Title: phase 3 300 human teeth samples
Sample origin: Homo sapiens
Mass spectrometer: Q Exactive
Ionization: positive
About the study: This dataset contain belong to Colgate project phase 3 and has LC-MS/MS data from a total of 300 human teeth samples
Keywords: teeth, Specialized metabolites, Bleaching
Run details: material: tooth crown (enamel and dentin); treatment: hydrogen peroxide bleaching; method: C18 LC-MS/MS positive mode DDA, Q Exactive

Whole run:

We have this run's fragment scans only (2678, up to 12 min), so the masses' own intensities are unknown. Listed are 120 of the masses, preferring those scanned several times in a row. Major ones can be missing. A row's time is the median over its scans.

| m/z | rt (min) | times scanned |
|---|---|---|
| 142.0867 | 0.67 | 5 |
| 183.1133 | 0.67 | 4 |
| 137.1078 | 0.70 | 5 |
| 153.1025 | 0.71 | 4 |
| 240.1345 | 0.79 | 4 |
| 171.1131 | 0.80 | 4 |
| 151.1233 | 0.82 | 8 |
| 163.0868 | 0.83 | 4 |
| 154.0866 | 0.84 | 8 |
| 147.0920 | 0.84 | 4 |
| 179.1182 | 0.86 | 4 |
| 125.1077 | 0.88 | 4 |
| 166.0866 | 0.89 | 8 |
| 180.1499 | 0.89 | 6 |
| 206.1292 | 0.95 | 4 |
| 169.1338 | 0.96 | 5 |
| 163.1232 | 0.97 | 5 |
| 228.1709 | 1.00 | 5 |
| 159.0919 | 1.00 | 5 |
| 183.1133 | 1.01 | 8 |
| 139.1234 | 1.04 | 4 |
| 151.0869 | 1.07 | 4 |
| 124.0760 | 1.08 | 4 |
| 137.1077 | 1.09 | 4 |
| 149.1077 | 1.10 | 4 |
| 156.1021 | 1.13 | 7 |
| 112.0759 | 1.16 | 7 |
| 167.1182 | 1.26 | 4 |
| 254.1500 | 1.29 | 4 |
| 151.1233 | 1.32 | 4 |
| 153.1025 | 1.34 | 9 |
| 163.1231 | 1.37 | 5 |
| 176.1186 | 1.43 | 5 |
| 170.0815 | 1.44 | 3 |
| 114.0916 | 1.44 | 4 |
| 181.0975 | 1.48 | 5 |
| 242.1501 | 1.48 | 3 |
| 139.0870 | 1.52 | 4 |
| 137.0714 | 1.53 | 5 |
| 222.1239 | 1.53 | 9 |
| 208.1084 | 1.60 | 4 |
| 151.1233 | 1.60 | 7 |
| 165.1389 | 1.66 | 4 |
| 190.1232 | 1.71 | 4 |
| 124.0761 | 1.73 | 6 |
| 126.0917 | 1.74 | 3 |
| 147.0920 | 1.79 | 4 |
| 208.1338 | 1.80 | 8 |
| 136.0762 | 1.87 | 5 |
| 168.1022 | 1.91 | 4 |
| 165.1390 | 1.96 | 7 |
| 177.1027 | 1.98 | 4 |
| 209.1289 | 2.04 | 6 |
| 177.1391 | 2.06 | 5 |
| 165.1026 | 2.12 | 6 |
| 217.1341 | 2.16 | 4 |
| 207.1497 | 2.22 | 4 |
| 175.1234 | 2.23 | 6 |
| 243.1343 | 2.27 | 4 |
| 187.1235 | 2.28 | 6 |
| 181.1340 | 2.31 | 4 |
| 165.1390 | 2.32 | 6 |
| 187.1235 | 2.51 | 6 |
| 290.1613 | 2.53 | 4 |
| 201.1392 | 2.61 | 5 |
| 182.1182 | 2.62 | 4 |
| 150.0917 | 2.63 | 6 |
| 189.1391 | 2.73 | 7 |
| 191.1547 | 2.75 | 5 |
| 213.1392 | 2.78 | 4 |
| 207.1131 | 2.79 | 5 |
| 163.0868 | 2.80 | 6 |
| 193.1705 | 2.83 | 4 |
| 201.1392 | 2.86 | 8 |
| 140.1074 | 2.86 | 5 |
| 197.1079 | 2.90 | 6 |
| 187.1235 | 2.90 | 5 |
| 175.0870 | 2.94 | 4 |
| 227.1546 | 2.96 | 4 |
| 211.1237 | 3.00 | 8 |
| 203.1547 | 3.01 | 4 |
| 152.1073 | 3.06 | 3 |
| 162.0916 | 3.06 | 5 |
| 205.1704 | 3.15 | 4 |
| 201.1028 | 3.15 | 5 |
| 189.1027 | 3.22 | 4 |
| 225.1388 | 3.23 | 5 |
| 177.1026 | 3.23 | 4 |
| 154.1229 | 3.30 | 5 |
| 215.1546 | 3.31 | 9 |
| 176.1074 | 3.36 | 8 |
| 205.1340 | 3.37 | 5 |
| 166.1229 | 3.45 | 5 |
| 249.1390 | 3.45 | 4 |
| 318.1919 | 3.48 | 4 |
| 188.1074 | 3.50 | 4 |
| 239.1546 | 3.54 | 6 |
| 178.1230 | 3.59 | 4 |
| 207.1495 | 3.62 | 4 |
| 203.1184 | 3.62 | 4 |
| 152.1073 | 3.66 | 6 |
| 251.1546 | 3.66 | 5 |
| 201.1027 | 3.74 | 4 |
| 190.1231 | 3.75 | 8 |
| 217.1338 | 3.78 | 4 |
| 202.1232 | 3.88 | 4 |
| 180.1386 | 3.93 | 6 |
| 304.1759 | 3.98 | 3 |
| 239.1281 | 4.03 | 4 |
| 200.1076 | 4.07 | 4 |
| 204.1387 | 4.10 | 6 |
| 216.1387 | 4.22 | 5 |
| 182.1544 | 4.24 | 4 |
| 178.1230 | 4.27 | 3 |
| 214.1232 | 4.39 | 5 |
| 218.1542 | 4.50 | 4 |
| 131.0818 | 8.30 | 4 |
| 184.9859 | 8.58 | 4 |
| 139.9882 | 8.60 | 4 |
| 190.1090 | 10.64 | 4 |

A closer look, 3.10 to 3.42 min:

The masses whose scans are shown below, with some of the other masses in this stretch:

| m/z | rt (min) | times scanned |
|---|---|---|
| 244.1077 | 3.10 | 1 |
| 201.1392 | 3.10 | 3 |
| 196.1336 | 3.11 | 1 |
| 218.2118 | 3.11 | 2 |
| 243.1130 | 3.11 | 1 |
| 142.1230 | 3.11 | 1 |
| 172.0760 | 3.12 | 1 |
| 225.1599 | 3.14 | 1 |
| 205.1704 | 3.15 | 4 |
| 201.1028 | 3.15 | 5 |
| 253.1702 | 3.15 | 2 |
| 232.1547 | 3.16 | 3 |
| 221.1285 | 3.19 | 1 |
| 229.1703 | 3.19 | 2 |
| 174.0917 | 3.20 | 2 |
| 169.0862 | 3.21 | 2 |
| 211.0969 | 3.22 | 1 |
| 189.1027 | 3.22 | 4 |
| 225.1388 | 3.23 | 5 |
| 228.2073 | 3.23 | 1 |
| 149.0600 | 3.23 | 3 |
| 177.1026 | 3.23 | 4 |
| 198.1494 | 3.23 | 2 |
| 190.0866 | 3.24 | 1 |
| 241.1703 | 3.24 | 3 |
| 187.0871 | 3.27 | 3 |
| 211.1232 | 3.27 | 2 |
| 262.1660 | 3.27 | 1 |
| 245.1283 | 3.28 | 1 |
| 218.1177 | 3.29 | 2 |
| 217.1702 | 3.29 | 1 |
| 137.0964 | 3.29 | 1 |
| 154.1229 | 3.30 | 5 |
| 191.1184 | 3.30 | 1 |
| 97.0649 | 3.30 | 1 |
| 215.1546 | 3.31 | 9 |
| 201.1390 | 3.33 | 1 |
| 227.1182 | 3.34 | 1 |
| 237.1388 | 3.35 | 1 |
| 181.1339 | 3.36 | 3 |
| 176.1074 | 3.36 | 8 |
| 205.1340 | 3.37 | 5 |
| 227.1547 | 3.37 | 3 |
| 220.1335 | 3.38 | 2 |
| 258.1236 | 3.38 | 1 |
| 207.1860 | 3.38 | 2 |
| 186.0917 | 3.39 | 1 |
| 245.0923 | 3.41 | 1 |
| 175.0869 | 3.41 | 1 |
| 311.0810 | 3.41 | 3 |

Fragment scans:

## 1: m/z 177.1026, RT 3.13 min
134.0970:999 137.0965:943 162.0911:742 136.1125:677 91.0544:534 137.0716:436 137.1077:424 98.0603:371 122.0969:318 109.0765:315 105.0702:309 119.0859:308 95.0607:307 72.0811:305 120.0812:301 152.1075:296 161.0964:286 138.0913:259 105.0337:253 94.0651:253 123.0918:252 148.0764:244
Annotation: Ion formula probably C10H13N2O+.
Annotated peaks: 72.0811: C4H10N+ (loss of C6H3NO); 91.0544: C7H7+ (loss of C3H6N2O); 94.0651: C6H8N+ (loss of C4H5NO); 95.0607: C5H7N2+ (loss of C5H6O); 98.0603: C5H8NO+ (loss of C5H5N); 105.0337: C7H5O+ (loss of C3H8N2); 105.0702: C8H9+ (loss of C2H4N2O); 109.0765: C6H9N2+ (loss of C4H4O); 119.0859: C9H11+ (loss of CH2N2O); 120.0812: C8H10N+ (loss of C2H3NO); 122.0969: C8H12N+ (loss of C2HNO); 123.0918: C7H11N2+ (loss of C3H2O); 134.0970: C9H12N+ (loss of HNCO); 137.0716: C7H9N2O+ (loss of C3H4); 137.0965: C9H13O+ (loss of CN2); 138.0913: C8H12NO+ (loss of C2HN); 148.0764: C9H10NO+ (loss of CH3N)

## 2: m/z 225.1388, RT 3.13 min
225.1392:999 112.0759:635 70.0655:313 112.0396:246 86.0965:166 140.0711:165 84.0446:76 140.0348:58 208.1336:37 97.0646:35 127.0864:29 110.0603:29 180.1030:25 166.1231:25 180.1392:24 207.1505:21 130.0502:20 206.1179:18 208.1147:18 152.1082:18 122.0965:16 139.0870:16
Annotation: By mass alone: 86.0965 C5H12N+. Possible markers: 86.0965 (leucine or isoleucine immonium).

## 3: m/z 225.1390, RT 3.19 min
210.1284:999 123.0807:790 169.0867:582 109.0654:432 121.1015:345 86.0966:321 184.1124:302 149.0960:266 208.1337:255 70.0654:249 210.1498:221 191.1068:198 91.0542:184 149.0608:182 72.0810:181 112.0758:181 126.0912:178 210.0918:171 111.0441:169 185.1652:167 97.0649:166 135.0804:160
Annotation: By mass alone: 121.1015 C9H13+, 91.0542 C7H7+, 86.0966 C5H12N+, 72.0810 C4H10N+. Possible markers: 91.0542 (benzyl or tropylium), 86.0966 (leucine or isoleucine immonium).

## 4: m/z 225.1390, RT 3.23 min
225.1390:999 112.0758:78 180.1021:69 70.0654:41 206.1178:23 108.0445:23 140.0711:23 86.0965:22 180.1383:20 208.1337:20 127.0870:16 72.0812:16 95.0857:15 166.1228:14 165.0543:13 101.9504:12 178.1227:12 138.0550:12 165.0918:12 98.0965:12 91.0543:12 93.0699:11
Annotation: Ion formula probably C15H17N2+. May be an in-source fragment.

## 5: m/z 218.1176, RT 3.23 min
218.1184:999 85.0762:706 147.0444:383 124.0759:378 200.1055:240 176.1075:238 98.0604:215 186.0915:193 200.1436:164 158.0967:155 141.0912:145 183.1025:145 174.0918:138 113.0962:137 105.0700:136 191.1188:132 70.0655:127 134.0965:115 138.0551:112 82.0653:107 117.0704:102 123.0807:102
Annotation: Ion C13H16NO2+, likely [M+H]+ of C13H15NO2; structure open.
Annotated peaks: 70.0655: C4H8N+ (loss of C9H8O2); 82.0653: C5H8N+ (loss of C8H8O2); 98.0604: C5H8NO+ (loss of C8H8O); 105.0700: C8H9+ (loss of C5H7NO2); 113.0962: C7H13O+ (loss of C6H3NO); 117.0704: C9H9+ (loss of C4H7NO2); 123.0807: C8H11O+ (loss of C5H5NO); 124.0759: C7H10NO+ (loss of C6H6O); 134.0965: C9H12N+ (loss of C4H4O2); 138.0551: C7H8NO2+ (loss of C6H8); 141.0912: C8H13O2+ (loss of C5H3N); 147.0444: C9H7O2+ (loss of C4H9N); 158.0967: C11H12N+ (loss of C2H4O2); 174.0918: C11H12NO+ (loss of C2H4O); 176.1075: C11H14NO+ (loss of C2H2O); 186.0915: C12H12NO+ (loss of CH4O); 218.1184: C13H16NO2+ (precursor)

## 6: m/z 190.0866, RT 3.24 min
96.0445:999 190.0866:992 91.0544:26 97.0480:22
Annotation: Composition C11H12NO2+; not identified further.
Annotated peaks: 96.0445: C5H6NO+ (loss of C6H6O); 190.0866: C11H12NO2+ (precursor)

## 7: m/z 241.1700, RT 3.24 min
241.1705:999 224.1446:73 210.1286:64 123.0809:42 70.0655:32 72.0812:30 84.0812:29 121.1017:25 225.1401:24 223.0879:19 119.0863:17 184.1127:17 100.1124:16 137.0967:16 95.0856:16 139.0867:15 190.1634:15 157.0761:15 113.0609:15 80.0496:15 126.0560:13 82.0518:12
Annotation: Ion C16H21N2+, likely [M+H]+ of C16H20N2; structure open.
Annotated peaks: 70.0655: C4H8N+ (loss of C12H13N); 72.0812: C4H10N+ (loss of C12H11N); 80.0496: C5H6N+ (loss of C11H15N); 84.0812: C5H10N+ (loss of C11H11N); 95.0856: C7H11+ (loss of C9H10N2); 100.1124: C6H14N+ (loss of C10H7N); 119.0863: C9H11+ (loss of C7H10N2); 121.1017: C9H13+ (loss of C7H8N2); 157.0761: C10H9N2+ (loss of C6H12); 184.1127: C13H14N+ (loss of C3H7N); 210.1286: C15H16N+ (loss of CH5N); 224.1446: C16H18N+ (loss of NH3); 225.1401: C15H17N2+ (loss of CH4); 241.1705: C16H21N2+ (precursor)

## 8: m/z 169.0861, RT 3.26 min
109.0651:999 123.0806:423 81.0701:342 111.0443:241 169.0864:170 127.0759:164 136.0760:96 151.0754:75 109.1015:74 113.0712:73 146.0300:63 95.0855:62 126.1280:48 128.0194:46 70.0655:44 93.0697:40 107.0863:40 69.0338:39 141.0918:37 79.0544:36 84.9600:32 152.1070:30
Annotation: Composition C9H13O3+; not identified further.
Annotated peaks: 81.0701: C6H9+ (loss of C3H4O3); 95.0855: C7H11+ (loss of C2H2O3); 109.0651: C7H9O+ (loss of C2H4O2); 111.0443: C6H7O2+ (loss of C3H6O); 123.0806: C8H11O+ (loss of CH2O2); 127.0759: C7H11O2+ (loss of C2H2O); 151.0754: C9H11O2+ (loss of H2O); 169.0864: C9H13O3+ (precursor)

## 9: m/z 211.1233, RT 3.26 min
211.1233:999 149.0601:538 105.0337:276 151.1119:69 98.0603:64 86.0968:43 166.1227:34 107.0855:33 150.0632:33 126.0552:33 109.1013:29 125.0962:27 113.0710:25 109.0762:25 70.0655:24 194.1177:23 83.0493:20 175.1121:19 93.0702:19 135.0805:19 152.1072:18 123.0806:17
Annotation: Ion formula probably C14H15N2+. This spectrum alone may not be enough to confirm it.

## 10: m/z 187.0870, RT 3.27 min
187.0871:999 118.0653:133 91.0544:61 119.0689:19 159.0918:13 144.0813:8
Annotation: Ion C11H11N2O+, likely [M+H]+ of C11H10N2O; structure open.
Structure candidates for C11H10N2O [M+H]+, most likely first: 0.28 4-benzylidene-2-methyl-1H-imidazol-5-one, CC1=NC(=Cc2ccccc2)C(=O)N1; 0.72 not listed
Annotated peaks: 91.0544: C7H7+ (loss of C4H4N2O); 118.0653: C8H8N+ (loss of C3H3NO); 144.0813: C10H10N+ (loss of HNCO); 159.0918: C10H11N2+ (loss of CO); 187.0871: C11H11N2O+ (precursor)

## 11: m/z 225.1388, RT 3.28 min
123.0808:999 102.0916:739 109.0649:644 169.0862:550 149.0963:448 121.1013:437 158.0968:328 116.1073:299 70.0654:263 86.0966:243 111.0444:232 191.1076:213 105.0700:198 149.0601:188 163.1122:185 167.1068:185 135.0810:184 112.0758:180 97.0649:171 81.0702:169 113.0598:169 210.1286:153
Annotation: Ion formula probably C15H17N2+. May be an in-source fragment. Some main peaks are unassigned, so the spectrum may be mixed.

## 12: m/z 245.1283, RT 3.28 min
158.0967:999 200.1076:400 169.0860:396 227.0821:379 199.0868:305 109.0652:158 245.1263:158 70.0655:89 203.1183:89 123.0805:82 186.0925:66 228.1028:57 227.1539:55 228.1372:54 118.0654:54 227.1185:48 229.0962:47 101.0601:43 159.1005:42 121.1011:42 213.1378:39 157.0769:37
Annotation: Ion formula probably C14H17N2O2+. This ion alone may not settle the call.
Annotated peaks: 70.0655: C4H8N+ (loss of C10H9NO2); 101.0601: C5H9O2+ (loss of C9H8N2); 109.0652: C7H9O+ (loss of C7H8N2O); 118.0654: C8H8N+ (loss of C6H9NO2); 121.1011: C9H13+ (loss of C5H4N2O2); 123.0805: C8H11O+ (loss of C6H6N2O); 158.0967: C11H12N+ (loss of C3H5NO2); 186.0925: C12H12NO+ (loss of C2H5NO); 199.0868: C12H11N2O+ (loss of C2H6O); 200.1076: C13H14NO+ (loss of CH3NO); 203.1183: C12H15N2O+ (loss of C2H2O); 227.1185: C14H15N2O+ (loss of H2O); 228.1028: C14H14NO2+ (loss of NH3); 245.1263: C14H17N2O2+ (precursor)

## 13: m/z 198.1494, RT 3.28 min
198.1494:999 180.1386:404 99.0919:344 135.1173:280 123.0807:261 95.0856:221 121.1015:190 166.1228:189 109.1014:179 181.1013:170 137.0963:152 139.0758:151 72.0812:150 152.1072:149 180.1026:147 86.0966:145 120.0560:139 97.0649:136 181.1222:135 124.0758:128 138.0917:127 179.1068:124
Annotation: Composition C11H20NO2+; not identified further.
Annotated peaks: 72.0812: C4H10N+ (loss of C7H10O2); 86.0966: C5H12N+ (loss of C6H8O2); 95.0856: C7H11+ (loss of C4H9NO2); 97.0649: C6H9O+ (loss of C5H11NO); 109.1014: C8H13+ (loss of C3H7NO2); 121.1015: C9H13+ (loss of C2H7NO2); 123.0807: C8H11O+ (loss of C3H9NO); 124.0758: C7H10NO+ (loss of C4H10O); 135.1173: C10H15+ (loss of CH5NO2); 137.0963: C9H13O+ (loss of C2H7NO); 138.0917: C8H12NO+ (loss of C3H8O); 139.0758: C8H11O2+ (loss of C3H9N); 152.1072: C9H14NO+ (loss of C2H6O); 166.1228: C10H16NO+ (loss of CH4O); 180.1386: C11H18NO+ (loss of H2O); 181.1222: C11H17O2+ (loss of NH3); 198.1494: C11H20NO2+ (precursor)

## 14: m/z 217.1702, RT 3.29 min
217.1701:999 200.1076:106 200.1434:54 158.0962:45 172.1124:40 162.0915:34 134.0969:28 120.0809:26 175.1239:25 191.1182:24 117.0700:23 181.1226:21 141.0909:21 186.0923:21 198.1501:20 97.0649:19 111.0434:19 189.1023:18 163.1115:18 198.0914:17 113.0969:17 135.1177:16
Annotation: Ion C14H21N2+, likely [M+H]+ of C14H20N2; structure open.

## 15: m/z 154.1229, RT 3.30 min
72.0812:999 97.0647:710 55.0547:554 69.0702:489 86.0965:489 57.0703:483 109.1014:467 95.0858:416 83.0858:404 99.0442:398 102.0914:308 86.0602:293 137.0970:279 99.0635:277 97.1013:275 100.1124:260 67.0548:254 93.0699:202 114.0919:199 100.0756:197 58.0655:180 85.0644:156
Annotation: Composition C9H16NO+; not identified further.
Annotated peaks: 55.0547: C4H7+ (loss of C5H9NO); 57.0703: C4H9+ (loss of C5H7NO); 58.0655: C3H8N+ (loss of C6H8O); 67.0548: C5H7+ (loss of C4H9NO); 69.0702: C5H9+ (loss of C4H7NO); 72.0812: C4H10N+ (loss of C5H6O); 83.0858: C6H11+ (loss of C3H5NO); 85.0644: C5H9O+ (loss of C4H7N); 86.0602: C4H8NO+ (loss of C5H8); 86.0965: C5H12N+ (loss of C4H4O); 93.0699: C7H9+ (loss of C2H7NO); 95.0858: C7H11+ (loss of C2H5NO); 97.0647: C6H9O+ (loss of C3H7N); 97.1013: C7H13+ (loss of C2H3NO); 100.0756: C5H10NO+ (loss of C4H6); 100.1124: C6H14N+ (loss of C3H2O); 102.0914: C5H12NO+ (loss of C4H4); 109.1014: C8H13+ (loss of CH3NO); 114.0919: C6H12NO+ (loss of C3H4); 137.0970: C9H13O+ (loss of NH3)

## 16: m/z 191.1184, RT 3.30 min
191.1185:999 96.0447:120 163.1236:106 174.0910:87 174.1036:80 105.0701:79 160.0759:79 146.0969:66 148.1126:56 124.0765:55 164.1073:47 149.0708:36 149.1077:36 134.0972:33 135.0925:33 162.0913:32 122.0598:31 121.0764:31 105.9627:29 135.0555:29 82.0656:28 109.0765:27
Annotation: Composition C11H15N2O+; not identified further.
Annotated peaks: 82.0656: C5H8N+ (loss of C6H7NO); 96.0447: C5H6NO+ (loss of C6H9N); 105.0701: C8H9+ (loss of C3H6N2O); 109.0765: C6H9N2+ (loss of C5H6O); 121.0764: C7H9N2+ (loss of C4H6O); 122.0598: C7H8NO+ (loss of C4H7N); 124.0765: C7H10NO+ (loss of C4H5N); 134.0972: C9H12N+ (loss of C2H3NO); 135.0555: C7H7N2O+ (loss of C4H8); 135.0925: C8H11N2+ (loss of C3H4O); 146.0969: C10H12N+ (loss of CH3NO); 148.1126: C10H14N+ (loss of HNCO); 149.0708: C8H9N2O+ (loss of C3H6); 149.1077: C9H13N2+ (loss of C2H2O); 160.0759: C10H10NO+ (loss of CH5N); 162.0913: C10H12NO+ (loss of CH3N); 163.1236: C10H15N2+ (loss of CO); 164.1073: C10H14NO+ (loss of HCN); 174.0910: C11H12NO+ (loss of NH3); 191.1185: C11H15N2O+ (precursor)

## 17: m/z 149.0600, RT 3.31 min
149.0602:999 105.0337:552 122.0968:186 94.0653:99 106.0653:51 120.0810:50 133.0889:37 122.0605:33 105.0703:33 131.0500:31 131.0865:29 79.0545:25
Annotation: Ion C9H9O2+, likely [M+H]+ of C9H8O2; structure open.
Structure candidates for C9H8O2 [M+H]+, most likely first: 0.29 Cinnamic acid, O=C(O)C=Cc1ccccc1; 0.10 Vinyl benzoate, C=COC(=O)c1ccccc1; 0.04 Sistopyrone, C=C=CCc1ccoc(=O)c1; 0.57 not listed
Annotated peaks: 79.0545: C6H7+ (loss of C3H2O2); 105.0337: C7H5O+ (loss of C2H4O); 105.0703: C8H9+ (loss of CO2); 131.0500: C9H7O+ (loss of H2O); 149.0602: C9H9O2+ (precursor)

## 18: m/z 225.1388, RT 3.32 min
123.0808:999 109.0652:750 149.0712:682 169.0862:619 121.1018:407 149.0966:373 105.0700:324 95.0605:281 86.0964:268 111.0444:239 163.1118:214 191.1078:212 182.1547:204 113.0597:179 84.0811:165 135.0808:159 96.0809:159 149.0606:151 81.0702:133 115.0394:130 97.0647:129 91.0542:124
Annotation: By mass alone: 121.1018 C9H13+, 105.0700 C8H9+, 95.0605 C5H7N2+, 91.0542 C7H7+, 86.0964 C5H12N+, 81.0702 C6H9+. Possible markers: 86.0964 (leucine or isoleucine immonium).

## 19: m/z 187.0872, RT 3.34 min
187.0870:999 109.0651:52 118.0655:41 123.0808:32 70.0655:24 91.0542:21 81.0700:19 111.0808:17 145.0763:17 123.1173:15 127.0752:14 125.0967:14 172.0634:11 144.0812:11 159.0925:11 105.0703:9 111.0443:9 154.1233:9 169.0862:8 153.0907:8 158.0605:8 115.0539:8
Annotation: Ion C11H11N2O+, likely [M+H]+ of C11H10N2O; structure open. This scan alone may not settle the call.
Annotated peaks: 91.0542: C7H7+ (loss of C4H4N2O); 105.0703: C8H9+ (loss of C3H2N2O); 109.0651: C7H9O+ (loss of C4H2N2); 115.0539: C9H7+ (loss of C2H4N2O); 118.0655: C8H8N+ (loss of C3H3NO); 144.0812: C10H10N+ (loss of HNCO); 145.0763: C9H9N2+ (loss of C2H2O); 158.0605: C10H8NO+ (loss of CH3N); 159.0925: C10H11N2+ (loss of CO); 172.0634: C10H8N2O+•; 187.0870: C11H11N2O+ (precursor)

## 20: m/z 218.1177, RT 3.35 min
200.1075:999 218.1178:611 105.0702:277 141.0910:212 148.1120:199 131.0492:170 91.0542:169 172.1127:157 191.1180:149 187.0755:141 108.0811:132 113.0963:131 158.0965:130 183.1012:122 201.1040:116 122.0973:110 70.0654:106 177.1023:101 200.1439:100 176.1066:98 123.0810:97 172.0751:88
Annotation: Ion C13H16NO2+, likely [M+H]+ of C13H15NO2; structure open.
Annotated peaks: 70.0654: C4H8N+ (loss of C9H8O2); 91.0542: C7H7+ (loss of C6H9NO2); 105.0702: C8H9+ (loss of C5H7NO2); 108.0811: C7H10N+ (loss of C6H6O2); 113.0963: C7H13O+ (loss of C6H3NO); 122.0973: C8H12N+ (loss of C5H4O2); 123.0810: C8H11O+ (loss of C5H5NO); 131.0492: C9H7O+ (loss of C4H9NO); 141.0910: C8H13O2+ (loss of C5H3N); 148.1120: C10H14N+ (loss of C3H2O2); 158.0965: C11H12N+ (loss of C2H4O2); 172.0751: C11H10NO+ (loss of C2H6O); 172.1127: C12H14N+ (loss of CH2O2); 176.1066: C11H14NO+ (loss of C2H2O); 187.0755: C12H11O2+ (loss of CH5N); 200.1075: C13H14NO+ (loss of H2O); 218.1178: C13H16NO2+ (precursor)

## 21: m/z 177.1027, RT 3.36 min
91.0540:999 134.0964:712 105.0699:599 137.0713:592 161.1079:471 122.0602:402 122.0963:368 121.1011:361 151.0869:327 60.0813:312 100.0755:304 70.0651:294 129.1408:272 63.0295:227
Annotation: Ion formula probably C10H13N2O+.
Annotated peaks: 70.0651: C4H8N+ (loss of C6H5NO); 91.0540: C7H7+ (loss of C3H6N2O); 100.0755: C5H10NO+ (loss of C5H3N); 105.0699: C8H9+ (loss of C2H4N2O); 121.1011: C9H13+ (loss of CN2O); 122.0602: C7H8NO+ (loss of C3H5N); 122.0963: C8H12N+ (loss of C2HNO); 134.0964: C9H12N+ (loss of HNCO); 137.0713: C7H9N2O+ (loss of C3H4); 151.0869: C8H11N2O+ (loss of C2H2)

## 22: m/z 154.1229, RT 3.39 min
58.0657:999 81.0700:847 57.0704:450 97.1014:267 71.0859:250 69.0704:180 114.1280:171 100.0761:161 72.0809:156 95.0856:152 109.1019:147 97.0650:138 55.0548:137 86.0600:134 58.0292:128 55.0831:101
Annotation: Composition C9H16NO+; not identified further.
Annotated peaks: 55.0548: C4H7+ (loss of C5H9NO); 57.0704: C4H9+ (loss of C5H7NO); 58.0292: C2H4NO+ (loss of C7H12); 58.0657: C3H8N+ (loss of C6H8O); 69.0704: C5H9+ (loss of C4H7NO); 71.0859: C5H11+ (loss of C4H5NO); 72.0809: C4H10N+ (loss of C5H6O); 81.0700: C6H9+ (loss of C3H7NO); 86.0600: C4H8NO+ (loss of C5H8); 95.0856: C7H11+ (loss of C2H5NO); 97.0650: C6H9O+ (loss of C3H7N); 97.1014: C7H13+ (loss of C2H3NO); 100.0761: C5H10NO+ (loss of C4H6); 109.1019: C8H13+ (loss of CH3NO)

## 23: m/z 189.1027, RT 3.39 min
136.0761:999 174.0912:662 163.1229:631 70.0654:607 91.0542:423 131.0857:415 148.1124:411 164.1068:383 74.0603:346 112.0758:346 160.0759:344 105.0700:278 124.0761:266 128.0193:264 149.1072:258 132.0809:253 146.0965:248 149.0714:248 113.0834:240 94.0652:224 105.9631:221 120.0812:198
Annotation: Composition C11H13N2O+; not identified further. This scan alone may not settle the call.
Annotated peaks: 70.0654: C4H8N+ (loss of C7H5NO); 74.0603: C3H8NO+ (loss of C8H5N); 91.0542: C7H7+ (loss of C4H6N2O); 94.0652: C6H8N+ (loss of C5H5NO); 105.0700: C8H9+ (loss of C3H4N2O); 112.0758: C6H10NO+ (loss of C5H3N); 120.0812: C8H10N+ (loss of C3H3NO); 124.0761: C7H10NO+ (loss of C4H3N); 131.0857: C10H11+ (loss of CH2N2O); 132.0809: C9H10N+ (loss of C2H3NO); 136.0761: C8H10NO+ (loss of C3H3N); 146.0965: C10H12N+ (loss of HNCO); 149.0714: C8H9N2O+ (loss of C3H4); 160.0759: C10H10NO+ (loss of CH3N)

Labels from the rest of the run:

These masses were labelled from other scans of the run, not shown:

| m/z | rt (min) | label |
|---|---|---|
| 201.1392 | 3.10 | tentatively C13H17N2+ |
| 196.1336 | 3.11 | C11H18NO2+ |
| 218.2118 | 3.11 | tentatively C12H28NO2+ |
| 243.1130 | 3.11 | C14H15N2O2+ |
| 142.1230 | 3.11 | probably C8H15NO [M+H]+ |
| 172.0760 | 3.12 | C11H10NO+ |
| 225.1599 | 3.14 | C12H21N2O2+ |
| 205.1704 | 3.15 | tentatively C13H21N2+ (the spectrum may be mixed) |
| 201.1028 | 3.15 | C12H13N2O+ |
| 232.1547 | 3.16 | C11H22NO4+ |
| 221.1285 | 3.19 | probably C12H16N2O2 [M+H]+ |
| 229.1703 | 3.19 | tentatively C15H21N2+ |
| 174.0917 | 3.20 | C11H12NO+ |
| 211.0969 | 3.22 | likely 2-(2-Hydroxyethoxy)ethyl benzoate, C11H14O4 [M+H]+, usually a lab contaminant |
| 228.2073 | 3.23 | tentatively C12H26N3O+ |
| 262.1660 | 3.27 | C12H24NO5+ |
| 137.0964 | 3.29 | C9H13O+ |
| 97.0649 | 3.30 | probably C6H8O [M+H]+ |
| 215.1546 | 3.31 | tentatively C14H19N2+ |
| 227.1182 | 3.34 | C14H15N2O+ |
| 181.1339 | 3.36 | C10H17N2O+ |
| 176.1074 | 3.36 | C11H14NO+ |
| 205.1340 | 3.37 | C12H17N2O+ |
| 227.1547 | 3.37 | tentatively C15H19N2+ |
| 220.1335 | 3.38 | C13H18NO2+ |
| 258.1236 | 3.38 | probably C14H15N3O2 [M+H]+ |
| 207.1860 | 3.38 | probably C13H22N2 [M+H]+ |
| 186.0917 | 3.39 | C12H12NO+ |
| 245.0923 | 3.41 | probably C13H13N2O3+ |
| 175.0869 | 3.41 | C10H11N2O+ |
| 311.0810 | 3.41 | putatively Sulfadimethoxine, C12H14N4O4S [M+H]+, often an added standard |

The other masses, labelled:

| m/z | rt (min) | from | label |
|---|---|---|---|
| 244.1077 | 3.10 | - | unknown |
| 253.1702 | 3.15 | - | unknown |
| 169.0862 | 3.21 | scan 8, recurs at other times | C9H13O3+ (perhaps background, or a peak's tail) |
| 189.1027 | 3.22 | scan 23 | probably C11H13N2O+ |
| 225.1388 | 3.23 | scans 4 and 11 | tentatively C15H17N2+ |
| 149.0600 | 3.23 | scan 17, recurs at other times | probably C9H8O2 [M+H]+ (perhaps background, or a peak's tail) |
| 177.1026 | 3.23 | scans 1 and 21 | tentatively C10H13N2O+ |
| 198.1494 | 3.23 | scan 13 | C11H20NO2+ |
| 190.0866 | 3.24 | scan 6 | C11H12NO2+ |
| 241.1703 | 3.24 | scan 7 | probably C16H20N2 [M+H]+ |
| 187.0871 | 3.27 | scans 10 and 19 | probably C11H10N2O [M+H]+ |
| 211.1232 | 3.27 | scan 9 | tentatively C14H15N2+ |
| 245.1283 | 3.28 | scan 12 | tentatively C14H17N2O2+ |
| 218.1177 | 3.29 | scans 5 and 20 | probably C13H15NO2 [M+H]+ |
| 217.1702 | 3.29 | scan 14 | probably C14H20N2 [M+H]+ |
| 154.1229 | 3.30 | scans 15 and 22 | C9H16NO+ |
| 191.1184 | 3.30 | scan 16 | C11H15N2O+ |
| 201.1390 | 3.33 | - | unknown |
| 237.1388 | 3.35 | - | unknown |